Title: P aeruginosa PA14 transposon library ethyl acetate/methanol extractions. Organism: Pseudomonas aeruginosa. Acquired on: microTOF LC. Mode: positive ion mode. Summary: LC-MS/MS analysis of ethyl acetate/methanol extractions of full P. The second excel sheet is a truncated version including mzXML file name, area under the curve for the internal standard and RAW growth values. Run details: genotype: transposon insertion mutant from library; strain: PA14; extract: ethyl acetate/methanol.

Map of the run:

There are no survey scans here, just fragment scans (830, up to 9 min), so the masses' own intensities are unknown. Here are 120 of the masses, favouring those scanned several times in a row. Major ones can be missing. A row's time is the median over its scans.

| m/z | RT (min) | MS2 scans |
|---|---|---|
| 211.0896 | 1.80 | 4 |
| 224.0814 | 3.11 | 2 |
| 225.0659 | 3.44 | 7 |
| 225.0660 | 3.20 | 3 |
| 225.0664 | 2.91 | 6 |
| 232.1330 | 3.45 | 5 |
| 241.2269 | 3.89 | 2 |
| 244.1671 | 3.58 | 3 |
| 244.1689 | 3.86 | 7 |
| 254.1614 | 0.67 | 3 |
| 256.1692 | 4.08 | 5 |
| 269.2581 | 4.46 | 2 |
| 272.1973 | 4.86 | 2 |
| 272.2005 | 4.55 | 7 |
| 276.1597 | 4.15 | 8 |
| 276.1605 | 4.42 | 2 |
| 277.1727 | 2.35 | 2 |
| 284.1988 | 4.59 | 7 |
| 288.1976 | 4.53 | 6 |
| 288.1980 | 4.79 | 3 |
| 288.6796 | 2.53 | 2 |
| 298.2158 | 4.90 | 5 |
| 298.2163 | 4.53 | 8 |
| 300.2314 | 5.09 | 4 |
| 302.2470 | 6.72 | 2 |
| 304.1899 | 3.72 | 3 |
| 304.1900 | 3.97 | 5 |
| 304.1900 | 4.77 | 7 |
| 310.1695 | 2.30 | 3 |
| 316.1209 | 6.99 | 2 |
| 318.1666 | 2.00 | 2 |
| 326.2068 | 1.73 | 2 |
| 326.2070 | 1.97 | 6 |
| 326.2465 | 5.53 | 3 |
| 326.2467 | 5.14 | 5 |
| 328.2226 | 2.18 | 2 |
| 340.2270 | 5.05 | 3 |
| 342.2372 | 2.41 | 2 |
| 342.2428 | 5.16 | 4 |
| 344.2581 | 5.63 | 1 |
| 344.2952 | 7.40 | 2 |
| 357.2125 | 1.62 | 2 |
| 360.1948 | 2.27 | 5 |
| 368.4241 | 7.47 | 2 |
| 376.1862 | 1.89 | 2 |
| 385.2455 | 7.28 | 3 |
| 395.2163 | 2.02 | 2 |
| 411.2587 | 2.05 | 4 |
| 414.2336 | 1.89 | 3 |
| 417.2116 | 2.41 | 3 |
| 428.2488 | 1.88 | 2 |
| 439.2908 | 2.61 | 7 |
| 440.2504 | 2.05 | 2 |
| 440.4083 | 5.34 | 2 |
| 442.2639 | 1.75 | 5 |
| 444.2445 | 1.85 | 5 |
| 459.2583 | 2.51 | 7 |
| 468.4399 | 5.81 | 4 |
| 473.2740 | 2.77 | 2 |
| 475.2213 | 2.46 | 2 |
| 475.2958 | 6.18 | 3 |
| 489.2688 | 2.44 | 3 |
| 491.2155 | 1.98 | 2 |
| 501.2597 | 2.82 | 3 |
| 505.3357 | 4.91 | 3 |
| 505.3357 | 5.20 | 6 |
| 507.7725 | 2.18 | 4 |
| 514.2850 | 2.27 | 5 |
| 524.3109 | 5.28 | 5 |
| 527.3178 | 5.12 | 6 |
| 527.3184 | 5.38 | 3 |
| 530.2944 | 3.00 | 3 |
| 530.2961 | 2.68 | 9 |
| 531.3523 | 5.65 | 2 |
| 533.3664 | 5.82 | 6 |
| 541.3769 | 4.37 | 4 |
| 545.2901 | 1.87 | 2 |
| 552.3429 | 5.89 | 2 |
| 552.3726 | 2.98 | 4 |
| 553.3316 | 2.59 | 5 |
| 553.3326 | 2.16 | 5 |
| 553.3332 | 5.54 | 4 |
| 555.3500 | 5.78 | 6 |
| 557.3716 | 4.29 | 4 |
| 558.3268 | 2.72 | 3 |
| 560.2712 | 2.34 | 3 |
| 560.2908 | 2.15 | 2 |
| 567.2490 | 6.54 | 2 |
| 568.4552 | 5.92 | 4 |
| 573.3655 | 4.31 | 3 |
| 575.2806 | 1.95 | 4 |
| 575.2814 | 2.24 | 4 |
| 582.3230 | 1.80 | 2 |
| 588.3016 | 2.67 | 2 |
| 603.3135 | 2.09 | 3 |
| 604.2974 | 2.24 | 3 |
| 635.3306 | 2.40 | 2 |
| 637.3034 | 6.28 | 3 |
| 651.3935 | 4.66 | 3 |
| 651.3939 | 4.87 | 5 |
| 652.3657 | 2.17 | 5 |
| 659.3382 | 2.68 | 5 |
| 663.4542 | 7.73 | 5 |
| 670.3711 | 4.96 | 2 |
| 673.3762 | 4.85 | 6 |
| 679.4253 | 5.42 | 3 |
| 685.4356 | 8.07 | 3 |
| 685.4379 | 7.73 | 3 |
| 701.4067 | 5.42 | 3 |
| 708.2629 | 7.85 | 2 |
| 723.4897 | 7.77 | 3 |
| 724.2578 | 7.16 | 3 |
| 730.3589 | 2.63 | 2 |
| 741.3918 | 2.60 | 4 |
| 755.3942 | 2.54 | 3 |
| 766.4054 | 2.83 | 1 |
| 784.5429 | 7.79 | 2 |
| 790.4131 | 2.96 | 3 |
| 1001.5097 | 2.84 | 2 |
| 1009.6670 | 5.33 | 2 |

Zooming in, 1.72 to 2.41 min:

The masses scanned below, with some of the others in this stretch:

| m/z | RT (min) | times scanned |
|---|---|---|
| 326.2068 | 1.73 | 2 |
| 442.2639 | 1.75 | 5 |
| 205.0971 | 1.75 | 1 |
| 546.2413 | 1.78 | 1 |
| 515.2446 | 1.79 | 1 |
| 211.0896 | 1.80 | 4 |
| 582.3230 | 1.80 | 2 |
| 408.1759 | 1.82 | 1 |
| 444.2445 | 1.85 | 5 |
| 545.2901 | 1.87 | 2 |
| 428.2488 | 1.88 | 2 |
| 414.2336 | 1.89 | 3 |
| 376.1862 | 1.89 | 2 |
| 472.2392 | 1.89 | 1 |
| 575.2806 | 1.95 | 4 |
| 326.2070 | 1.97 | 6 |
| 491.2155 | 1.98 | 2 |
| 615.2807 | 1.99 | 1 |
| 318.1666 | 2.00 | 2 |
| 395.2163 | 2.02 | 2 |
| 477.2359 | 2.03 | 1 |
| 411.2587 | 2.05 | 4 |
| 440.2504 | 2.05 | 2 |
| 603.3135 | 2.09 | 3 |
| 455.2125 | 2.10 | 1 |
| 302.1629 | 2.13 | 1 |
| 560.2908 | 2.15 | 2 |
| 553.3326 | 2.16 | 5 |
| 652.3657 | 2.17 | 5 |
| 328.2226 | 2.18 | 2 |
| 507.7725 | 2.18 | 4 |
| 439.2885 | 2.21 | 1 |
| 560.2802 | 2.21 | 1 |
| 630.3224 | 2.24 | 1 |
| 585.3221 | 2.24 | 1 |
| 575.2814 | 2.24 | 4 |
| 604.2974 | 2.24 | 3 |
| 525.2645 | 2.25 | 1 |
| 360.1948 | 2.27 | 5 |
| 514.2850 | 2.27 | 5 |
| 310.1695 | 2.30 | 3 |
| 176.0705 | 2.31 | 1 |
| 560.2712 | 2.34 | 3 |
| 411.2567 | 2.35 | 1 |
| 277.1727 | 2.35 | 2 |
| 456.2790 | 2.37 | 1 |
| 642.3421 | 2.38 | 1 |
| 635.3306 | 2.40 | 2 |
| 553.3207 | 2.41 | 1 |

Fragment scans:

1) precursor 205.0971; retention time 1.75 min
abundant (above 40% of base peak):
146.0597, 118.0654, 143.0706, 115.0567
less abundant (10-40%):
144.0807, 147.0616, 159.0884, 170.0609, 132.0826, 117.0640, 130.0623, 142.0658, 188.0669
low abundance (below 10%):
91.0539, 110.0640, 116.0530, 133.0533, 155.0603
Mass differences fit H2O + NH3 to 170.0609. Assigned product ions: 146.0597 C9H8NO+, 118.0654 C8H8N+. Likely formula C11H12N2O2 ([M+H]+, ion C11H13N2O2+).
Ranked candidates for C11H12N2O2 [M+H]+:
Tryptophan, NC(Cc1c[nH]c2ccccc12)C(=O)O: 0.20
none of these: 0.80

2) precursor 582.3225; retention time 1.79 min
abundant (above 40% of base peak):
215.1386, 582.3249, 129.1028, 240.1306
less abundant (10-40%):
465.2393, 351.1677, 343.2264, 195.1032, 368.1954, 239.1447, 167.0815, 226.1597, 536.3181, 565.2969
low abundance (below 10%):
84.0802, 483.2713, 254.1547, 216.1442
Mass differences fit NH3 to 565.2969, CH2O2 to 536.3181. Likely formula C26H43N7O8 ([M+H]+, ion C26H44N7O8+). This scan alone may not settle the call.
Ranked candidates for C26H43N7O8 [M+H]+:
CC(C)C(NC(=O)C1CCCN1C(=O)C(CCCCN)NC(=O)C(CCC(N)=O)NC(=O)C1CCC(=O)N1)C(=O)O (in silico): 0.14
none of these: 0.86

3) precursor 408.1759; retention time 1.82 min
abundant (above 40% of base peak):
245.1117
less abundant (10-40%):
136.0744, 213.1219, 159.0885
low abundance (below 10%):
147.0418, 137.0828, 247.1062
Assigned ions: 247.1062 C13H15N2O3+, 245.1117 C10H17N2O5+, 213.1219 C10H17N2O3+, 136.0744 C8H10NO+. Likely formula C19H25N3O7 ([M+H]+, ion C19H26N3O7+).
Ranked candidates for C19H25N3O7 [M+H]+:
Tyr-Pro-Glu, NC(Cc1ccc(O)cc1)C(=O)N1CCCC1C(=O)NC(CCC(=O)O)C(=O)O: 0.21
none of these: 0.79

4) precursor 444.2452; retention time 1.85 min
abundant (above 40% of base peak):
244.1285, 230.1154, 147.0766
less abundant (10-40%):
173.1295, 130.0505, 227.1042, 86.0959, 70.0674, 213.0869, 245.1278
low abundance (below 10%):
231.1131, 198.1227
Assigned ions: 244.1285 C10H18N3O4+, 173.1295 C8H17N2O2+, 147.0766 C5H11N2O3+. Likely formula C19H33N5O7 ([M+H]+, ion C19H34N5O7+).
Ranked candidates for C19H33N5O7 [M+H]+:
CCC(C)C(NC(=O)C(N)CO)C(=O)N1CCCC1C(=O)NC(CCC(N)=O)C(=O)O (in silico): 0.09
CC(C)CC(NC(=O)C(N)CO)C(=O)N1CCCC1C(=O)NC(CCC(N)=O)C(=O)O (in silico): 0.06
none of these: 0.85

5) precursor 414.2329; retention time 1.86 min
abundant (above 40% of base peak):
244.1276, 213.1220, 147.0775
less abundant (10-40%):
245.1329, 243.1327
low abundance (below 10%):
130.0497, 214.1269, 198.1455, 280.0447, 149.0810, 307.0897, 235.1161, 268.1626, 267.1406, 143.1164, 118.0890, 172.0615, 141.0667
Best ion formula, uncertain: C18H32N5O6+. This scan alone may not settle the call.

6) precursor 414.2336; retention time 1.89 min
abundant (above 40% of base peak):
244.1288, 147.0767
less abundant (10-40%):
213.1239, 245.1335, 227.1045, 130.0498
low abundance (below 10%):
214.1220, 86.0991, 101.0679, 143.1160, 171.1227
Fragment formulas: 244.1288 C10H18N3O4+, 213.1239 C10H17N2O3+, 147.0767 C5H11N2O3+. Likely formula C18H31N5O6 ([M+H]+, ion C18H32N5O6+).
Ranked candidates for C18H31N5O6 [M+H]+:
CCC(C)C(NC(=O)CN)C(=O)N1CCCC1C(=O)NC(CCC(N)=O)C(=O)O (in silico): 0.11
CC(C)CC(NC(=O)CN)C(=O)N1CCCC1C(=O)NC(CCC(N)=O)C(=O)O (in silico): 0.10
none of these: 0.79

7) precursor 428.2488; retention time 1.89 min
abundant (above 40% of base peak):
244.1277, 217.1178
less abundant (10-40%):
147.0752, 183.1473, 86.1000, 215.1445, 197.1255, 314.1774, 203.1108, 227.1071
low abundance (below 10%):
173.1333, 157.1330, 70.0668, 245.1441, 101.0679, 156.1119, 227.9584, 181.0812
Likely formula C19H33N5O6 ([M+H]+, ion C19H34N5O6+). This scan alone may not settle the call.
Ranked candidates for C19H33N5O6 [M+H]+:
CCC(C)C(NC(=O)C(C)N)C(=O)N1CCCC1C(=O)NC(CCC(N)=O)C(=O)O (in silico): 0.11
CC(C)CC(NC(=O)C(C)N)C(=O)N1CCCC1C(=O)NC(CCC(N)=O)C(=O)O (in silico): 0.07
none of these: 0.82

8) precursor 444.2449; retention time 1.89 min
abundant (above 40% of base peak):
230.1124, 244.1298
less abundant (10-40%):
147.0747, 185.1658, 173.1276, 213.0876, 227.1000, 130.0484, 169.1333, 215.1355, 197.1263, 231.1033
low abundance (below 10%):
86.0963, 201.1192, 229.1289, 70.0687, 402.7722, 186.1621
Fragments: 244.1298 C10H18N3O4+, 230.1124 C9H16N3O4+, 213.0876 C9H13N2O4+, 185.1658 C10H21N2O+, 173.1276 C8H17N2O2+, 169.1333 C9H17N2O+. Likely formula C19H33N5O7 ([M+H]+, ion C19H34N5O7+).
Ranked candidates for C19H33N5O7 [M+H]+:
CC(C)C(NC(=O)C(N)C(C)O)C(=O)N1CCCC1C(=O)NC(CCC(N)=O)C(=O)O (in silico): 0.08
CCC(C)C(NC(=O)C(N)CO)C(=O)N1CCCC1C(=O)NC(CCC(N)=O)C(=O)O (in silico): 0.05
none of these: 0.87

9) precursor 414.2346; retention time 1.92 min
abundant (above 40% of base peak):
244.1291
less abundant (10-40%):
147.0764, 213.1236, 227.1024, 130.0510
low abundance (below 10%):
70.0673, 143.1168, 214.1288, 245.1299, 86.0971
Fragment formulas: 244.1291 C10H18N3O4+, 213.1236 C10H17N2O3+, 147.0764 C5H11N2O3+. Likely formula C18H31N5O6 ([M+H]+, ion C18H32N5O6+). Likely class: Polypeptides.
Ranked candidates for C18H31N5O6 [M+H]+:
CCC(C)C(NC(=O)CN)C(=O)N1CCCC1C(=O)NC(CCC(N)=O)C(=O)O (in silico): 0.11
CC(C)CC(NC(=O)CN)C(=O)N1CCCC1C(=O)NC(CCC(N)=O)C(=O)O (in silico): 0.05
none of these: 0.84

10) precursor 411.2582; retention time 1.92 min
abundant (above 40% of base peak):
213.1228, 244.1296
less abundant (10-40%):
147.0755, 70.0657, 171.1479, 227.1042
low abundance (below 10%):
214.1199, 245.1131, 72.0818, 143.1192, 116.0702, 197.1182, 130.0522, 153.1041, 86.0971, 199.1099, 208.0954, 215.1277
[M+H]+ of C20H34N4O5; a weak lead is CC(C)C(N)C(=O)NC(C(=O)N1CCCC1C(=O)N1CCCC1C(=O)O)C(C)C or something close to it. This scan alone may not settle the call.

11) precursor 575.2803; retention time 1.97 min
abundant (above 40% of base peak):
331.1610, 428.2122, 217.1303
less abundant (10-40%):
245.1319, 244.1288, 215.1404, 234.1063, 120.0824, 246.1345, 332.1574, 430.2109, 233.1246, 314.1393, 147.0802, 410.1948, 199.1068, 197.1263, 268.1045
[M+H]+ of C27H38N6O8; a weak lead is NC(=O)CCC(NC(=O)C1CCCN1C(=O)C1CCCN1C(=O)C(N)Cc1ccccc1)C(=O)NC(CO)C(=O)O or something close to it. Likely class: Polypeptides. This scan alone may not settle the call.

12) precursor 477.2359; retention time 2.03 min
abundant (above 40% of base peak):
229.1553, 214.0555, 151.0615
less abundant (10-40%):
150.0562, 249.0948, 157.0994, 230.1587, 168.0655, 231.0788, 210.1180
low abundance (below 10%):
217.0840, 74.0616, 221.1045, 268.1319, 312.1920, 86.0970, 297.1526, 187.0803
Peaks explained: 229.1553 C11H21N2O3+, 168.0655 C8H10NO3+, 157.0994 C12H13+, 150.0562 C8H8NO2+, 86.0970 C5H12N+, 74.0616 C3H8NO+. Likely formula C20H36N4O7S ([M+H]+, ion C20H37N4O7S+).

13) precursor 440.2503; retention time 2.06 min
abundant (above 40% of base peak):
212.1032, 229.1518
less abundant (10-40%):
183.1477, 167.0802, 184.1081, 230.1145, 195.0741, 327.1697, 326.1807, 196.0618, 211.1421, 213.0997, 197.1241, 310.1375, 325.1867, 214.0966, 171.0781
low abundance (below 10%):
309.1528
Best ion formula, uncertain: C20H34N5O6+. Possibly formed in the source.

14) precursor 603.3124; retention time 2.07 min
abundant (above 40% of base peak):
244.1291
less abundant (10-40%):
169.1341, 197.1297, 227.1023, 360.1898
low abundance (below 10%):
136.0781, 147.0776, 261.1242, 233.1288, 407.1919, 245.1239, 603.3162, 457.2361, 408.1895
Fragments: 244.1291 C10H18N3O4+, 197.1297 C10H17N2O2+, 169.1341 C9H17N2O+. [M+H]+ of C29H42N6O8; probably CC(C)C(N)C(=O)N1CCCC1C(=O)NC(Cc1ccc(O)cc1)C(=O)N1CCCC1C(=O)NC(CCC(N)=O)C(=O)O or a near isomer. Likely class: Polypeptides.

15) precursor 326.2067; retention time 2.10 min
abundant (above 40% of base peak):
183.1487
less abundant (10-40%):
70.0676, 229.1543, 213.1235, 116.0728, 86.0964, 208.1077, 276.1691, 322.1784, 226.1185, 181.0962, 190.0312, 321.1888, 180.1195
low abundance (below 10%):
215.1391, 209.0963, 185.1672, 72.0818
Best ion formula, uncertain: C16H28N3O4+. This scan alone may not settle the call.
Ranked candidates for C16H27N3O4 [M+H]+:
Ile-Pro-Pro, CCC(C)C(N)C(=O)N1CCCC1C(=O)N1CCCC1C(=O)O: 0.22
Leu-Pro-Pro, CC(C)CC(N)C(=O)N1CCCC1C(=O)N1CCCC1C(=O)O: 0.18
Pro-Ile-Pro, CCC(C)C(NC(=O)C1CCCN1)C(=O)N1CCCC1C(=O)O: 0.05
Pro-Leu-Pro, CC(C)CC(NC(=O)C1CCCN1)C(=O)N1CCCC1C(=O)O: 0.04
none of these: 0.51

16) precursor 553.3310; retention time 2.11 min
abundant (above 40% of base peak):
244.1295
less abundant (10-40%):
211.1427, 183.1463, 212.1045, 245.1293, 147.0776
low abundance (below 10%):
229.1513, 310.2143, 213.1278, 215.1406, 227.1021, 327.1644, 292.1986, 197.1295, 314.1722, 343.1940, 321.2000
Assigned product ions: 245.1293 C14H17N2O2+, 244.1295 C10H18N3O4+, 213.1278 C15H17O+, 197.1295 C10H17N2O2+, 147.0776 C5H11N2O3+. [M+H]+ of C26H44N6O7; a weak lead is CC(C)CC(N)C(=O)N1CCCC1C(=O)NC(C(=O)N1CCCC1C(=O)NC(CCC(N)=O)C(=O)O)C(C)C or something close to it.
Ranked candidates for C26H44N6O7 [M+H]+:
CC(C)CC(N)C(=O)N1CCCC1C(=O)NC(C(=O)N1CCCC1C(=O)NC(CCC(N)=O)C(=O)O)C(C)C: 0.43
CCC(C)C(N)C(=O)N1CCCC1C(=O)NC(C(=O)N1CCCC1C(=O)NC(CCC(N)=O)C(=O)O)C(C)C (in silico): 0.07
none of these: 0.50

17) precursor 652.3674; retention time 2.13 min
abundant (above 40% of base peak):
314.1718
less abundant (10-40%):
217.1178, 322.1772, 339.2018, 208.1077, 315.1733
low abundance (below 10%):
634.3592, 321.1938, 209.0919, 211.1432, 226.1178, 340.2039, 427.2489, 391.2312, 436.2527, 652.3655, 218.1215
Assigned ions: 634.3592 C30H48N7O8+, 226.1178 C10H16N3O3+, 211.1432 C11H19N2O2+, 209.0919 C10H13N2O3+, 208.1077 C10H14N3O2+. Likely formula C30H49N7O9 ([M+H]+, ion C30H50N7O9+).
Ranked candidates for C30H49N7O9 [M+H]+:
CC(C)CC(NC(=O)C1CCCN1C(=O)C(N)CCC(N)=O)C(=O)N1CCCC1C(=O)N1CCCC1C(=O)NC(C(=O)O)C(C)O (in silico): 0.16
none of these: 0.84

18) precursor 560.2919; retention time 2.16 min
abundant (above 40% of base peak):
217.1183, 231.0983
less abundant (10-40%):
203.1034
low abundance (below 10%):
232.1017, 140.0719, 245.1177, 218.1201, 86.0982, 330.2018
Fragments: 245.1177 C15H17O3+, 231.0983 C9H15N2O5+, 217.1183 C9H17N2O4+, 203.1034 C8H15N2O4+, 140.0719 C7H10NO2+, 86.0982 C5H12N+. Likely formula C24H41N5O10 ([M+H]+, ion C24H42N5O10+).
Ranked candidates for C24H41N5O10 [M+H]+:
CCC(C)C(NC(=O)C(CCC(=O)O)NC(=O)C(N)C(C)O)C(=O)N1CCCC1C(=O)NC(C(=O)O)C(C)O (in silico): 0.12
CC(C)CC(NC(=O)C(CCC(=O)O)NC(=O)C(N)C(C)O)C(=O)N1CCCC1C(=O)NC(C(=O)O)C(C)O (in silico): 0.07
none of these: 0.81

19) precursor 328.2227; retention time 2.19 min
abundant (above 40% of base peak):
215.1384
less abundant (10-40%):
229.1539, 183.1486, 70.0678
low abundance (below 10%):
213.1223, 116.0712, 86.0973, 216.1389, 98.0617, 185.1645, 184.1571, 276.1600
Peaks explained: 229.1539 C11H21N2O3+, 215.1384 C10H19N2O3+, 213.1223 C10H17N2O3+, 183.1486 C10H19N2O+. Likely formula C16H29N3O4 ([M+H]+, ion C16H30N3O4+).
Ranked candidates for C16H29N3O4 [M+H]+:
Ile-Pro-Val, CCC(C)C(N)C(=O)N1CCCC1C(=O)NC(C(=O)O)C(C)C: 0.29
Leu-Pro-Val, CC(C)CC(N)C(=O)N1CCCC1C(=O)NC(C(=O)O)C(C)C: 0.10
CCC(C)C(NC(=O)C1CCCN1C(=O)C(N)C(C)C)C(=O)O: 0.03
none of these: 0.58

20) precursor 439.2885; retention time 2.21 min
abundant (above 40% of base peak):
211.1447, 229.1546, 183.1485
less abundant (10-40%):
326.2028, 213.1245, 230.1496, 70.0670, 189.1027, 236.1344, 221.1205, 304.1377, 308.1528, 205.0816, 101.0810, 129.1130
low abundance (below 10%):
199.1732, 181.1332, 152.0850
Likely formula C22H38N4O5 ([M+H]+, ion C22H39N4O5+). This scan alone may not settle the call.
Ranked candidates for C22H38N4O5 [M+H]+:
CCC(C)C(N)C(=O)N1CCCC1C(=O)NC(CC(C)C)C(=O)N1CCCC1C(=O)O (in silico): 0.06
CC(C)CC(N)C(=O)N1CCCC1C(=O)NC(CC(C)C)C(=O)N1CCCC1C(=O)O (in silico): 0.05
CCC(C)C(NC(=O)C1CCCN1C(=O)C(N)CC(C)C)C(=O)N1CCCC1C(=O)O (in silico): 0.03
none of these: 0.86

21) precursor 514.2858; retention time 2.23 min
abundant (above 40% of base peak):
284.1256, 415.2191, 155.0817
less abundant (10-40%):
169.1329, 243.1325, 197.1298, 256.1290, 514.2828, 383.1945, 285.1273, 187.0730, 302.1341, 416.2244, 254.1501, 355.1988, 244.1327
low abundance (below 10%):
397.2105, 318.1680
Likely formula C23H39N5O8 ([M+H]+, ion C23H40N5O8+).

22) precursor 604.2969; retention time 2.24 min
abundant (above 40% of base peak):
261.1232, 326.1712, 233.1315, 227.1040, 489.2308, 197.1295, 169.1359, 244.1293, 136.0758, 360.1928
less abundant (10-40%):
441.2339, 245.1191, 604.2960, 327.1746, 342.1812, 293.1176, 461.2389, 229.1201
Assigned product ions: 489.2308 C24H33N4O7+, 261.1232 C14H17N2O3+, 233.1315 C18H17+. [M+H]+ of C29H41N5O9; probably beta-casochemotide-1, CC(C)C(NC(=O)C1CCCN1C(=O)C(N)Cc1ccc(O)cc1)C(=O)NC(CCC(=O)O)C(=O)N1CCCC1C(=O)O or a near isomer.

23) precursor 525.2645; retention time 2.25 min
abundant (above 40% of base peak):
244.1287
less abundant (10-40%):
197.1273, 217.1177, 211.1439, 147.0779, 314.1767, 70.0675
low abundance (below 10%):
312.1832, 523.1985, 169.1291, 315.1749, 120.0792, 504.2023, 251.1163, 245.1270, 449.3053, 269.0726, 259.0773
Likely formula C23H36N6O8 ([M+H]+, ion C23H37N6O8+). This scan alone may not settle the call.

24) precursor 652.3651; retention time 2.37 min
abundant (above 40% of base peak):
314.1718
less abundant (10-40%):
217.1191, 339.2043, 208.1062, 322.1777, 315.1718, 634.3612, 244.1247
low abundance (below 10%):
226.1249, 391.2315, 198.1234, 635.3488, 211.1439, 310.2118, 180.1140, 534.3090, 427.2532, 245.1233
Assigned ions: 634.3612 C30H48N7O8+, 244.1247 C5H18N5O6+, 198.1234 C9H16N3O2+. Likely formula C30H49N7O9 ([M+H]+, ion C30H50N7O9+).
Ranked candidates for C30H49N7O9 [M+H]+:
CC(C)CC(NC(=O)C1CCCN1C(=O)C(N)CCC(N)=O)C(=O)N1CCCC1C(=O)N1CCCC1C(=O)NC(C(=O)O)C(C)O (in silico): 0.08
CCC(C)C(NC(=O)C1CCCN1C(=O)C(N)CCC(N)=O)C(=O)N1CCCC1C(=O)N1CCCC1C(=O)NC(C(=O)O)C(C)O (in silico): 0.04
none of these: 0.88

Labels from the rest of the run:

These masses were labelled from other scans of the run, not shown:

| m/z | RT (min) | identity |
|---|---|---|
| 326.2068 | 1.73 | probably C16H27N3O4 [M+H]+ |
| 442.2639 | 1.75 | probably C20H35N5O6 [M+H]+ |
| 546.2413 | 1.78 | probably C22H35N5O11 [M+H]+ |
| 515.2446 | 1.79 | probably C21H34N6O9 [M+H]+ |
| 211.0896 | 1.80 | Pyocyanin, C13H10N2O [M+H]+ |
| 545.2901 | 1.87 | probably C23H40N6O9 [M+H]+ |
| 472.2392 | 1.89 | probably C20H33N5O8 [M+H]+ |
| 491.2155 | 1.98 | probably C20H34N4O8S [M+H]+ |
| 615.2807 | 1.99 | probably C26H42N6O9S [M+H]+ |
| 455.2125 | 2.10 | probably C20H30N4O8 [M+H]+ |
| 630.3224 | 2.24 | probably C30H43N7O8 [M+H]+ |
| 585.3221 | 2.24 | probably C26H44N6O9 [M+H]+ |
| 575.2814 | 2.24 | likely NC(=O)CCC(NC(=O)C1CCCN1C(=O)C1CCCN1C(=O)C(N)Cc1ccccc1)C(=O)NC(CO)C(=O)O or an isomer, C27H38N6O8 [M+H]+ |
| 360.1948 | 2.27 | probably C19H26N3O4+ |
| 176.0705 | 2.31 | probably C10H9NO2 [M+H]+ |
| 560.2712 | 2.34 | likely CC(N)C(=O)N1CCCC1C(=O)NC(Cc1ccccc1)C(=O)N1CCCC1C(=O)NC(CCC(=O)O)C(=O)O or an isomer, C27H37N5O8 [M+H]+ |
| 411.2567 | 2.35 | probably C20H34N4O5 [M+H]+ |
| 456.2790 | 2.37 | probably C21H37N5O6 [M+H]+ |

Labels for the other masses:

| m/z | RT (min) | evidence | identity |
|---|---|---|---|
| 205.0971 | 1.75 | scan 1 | probably C11H12N2O2 [M+H]+ |
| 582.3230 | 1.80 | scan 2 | probably C26H43N7O8 [M+H]+ |
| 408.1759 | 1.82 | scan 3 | probably C19H25N3O7 [M+H]+ |
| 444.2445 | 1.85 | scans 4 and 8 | probably C19H33N5O7 [M+H]+ |
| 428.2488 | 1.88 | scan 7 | probably C19H33N5O6 [M+H]+ |
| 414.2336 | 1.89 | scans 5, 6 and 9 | probably C18H31N5O6 [M+H]+ |
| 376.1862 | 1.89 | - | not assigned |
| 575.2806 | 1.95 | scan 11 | tentatively NC(=O)CCC(NC(=O)C1CCCN1C(=O)C1CCCN1C(=O)C(N)Cc1ccccc1)C(=O)NC(CO)C(=O)O or an isomer, C27H38N6O8 [M+H]+ |
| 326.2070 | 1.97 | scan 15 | tentatively C16H28N3O4+ |
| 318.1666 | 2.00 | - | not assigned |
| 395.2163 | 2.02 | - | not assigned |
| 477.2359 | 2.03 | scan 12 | probably C20H36N4O7S [M+H]+ |
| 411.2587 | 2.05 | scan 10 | tentatively CC(C)C(N)C(=O)NC(C(=O)N1CCCC1C(=O)N1CCCC1C(=O)O)C(C)C or an isomer, C20H34N4O5 [M+H]+ |
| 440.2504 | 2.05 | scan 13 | tentatively C20H34N5O6+ |
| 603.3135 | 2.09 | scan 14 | likely CC(C)C(N)C(=O)N1CCCC1C(=O)NC(Cc1ccc(O)cc1)C(=O)N1CCCC1C(=O)NC(CCC(N)=O)C(=O)O or an isomer, C29H42N6O8 [M+H]+ |
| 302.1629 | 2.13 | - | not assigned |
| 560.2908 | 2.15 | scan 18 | probably C24H41N5O10 [M+H]+ |
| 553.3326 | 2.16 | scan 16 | tentatively CC(C)CC(N)C(=O)N1CCCC1C(=O)NC(C(=O)N1CCCC1C(=O)NC(CCC(N)=O)C(=O)O)C(C)C or an isomer, C26H44N6O7 [M+H]+ |
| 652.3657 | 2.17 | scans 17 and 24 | probably C30H49N7O9 [M+H]+ |
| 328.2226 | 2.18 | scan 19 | probably C16H29N3O4 [M+H]+ |
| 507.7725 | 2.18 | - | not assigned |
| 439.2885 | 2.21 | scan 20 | probably C22H38N4O5 [M+H]+ |
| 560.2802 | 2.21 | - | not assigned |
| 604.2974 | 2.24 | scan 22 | likely beta-casochemotide-1 or an isomer, C29H41N5O9 [M+H]+ |
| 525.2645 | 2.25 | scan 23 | probably C23H36N6O8 [M+H]+ |
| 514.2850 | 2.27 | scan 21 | probably C23H39N5O8 [M+H]+ |
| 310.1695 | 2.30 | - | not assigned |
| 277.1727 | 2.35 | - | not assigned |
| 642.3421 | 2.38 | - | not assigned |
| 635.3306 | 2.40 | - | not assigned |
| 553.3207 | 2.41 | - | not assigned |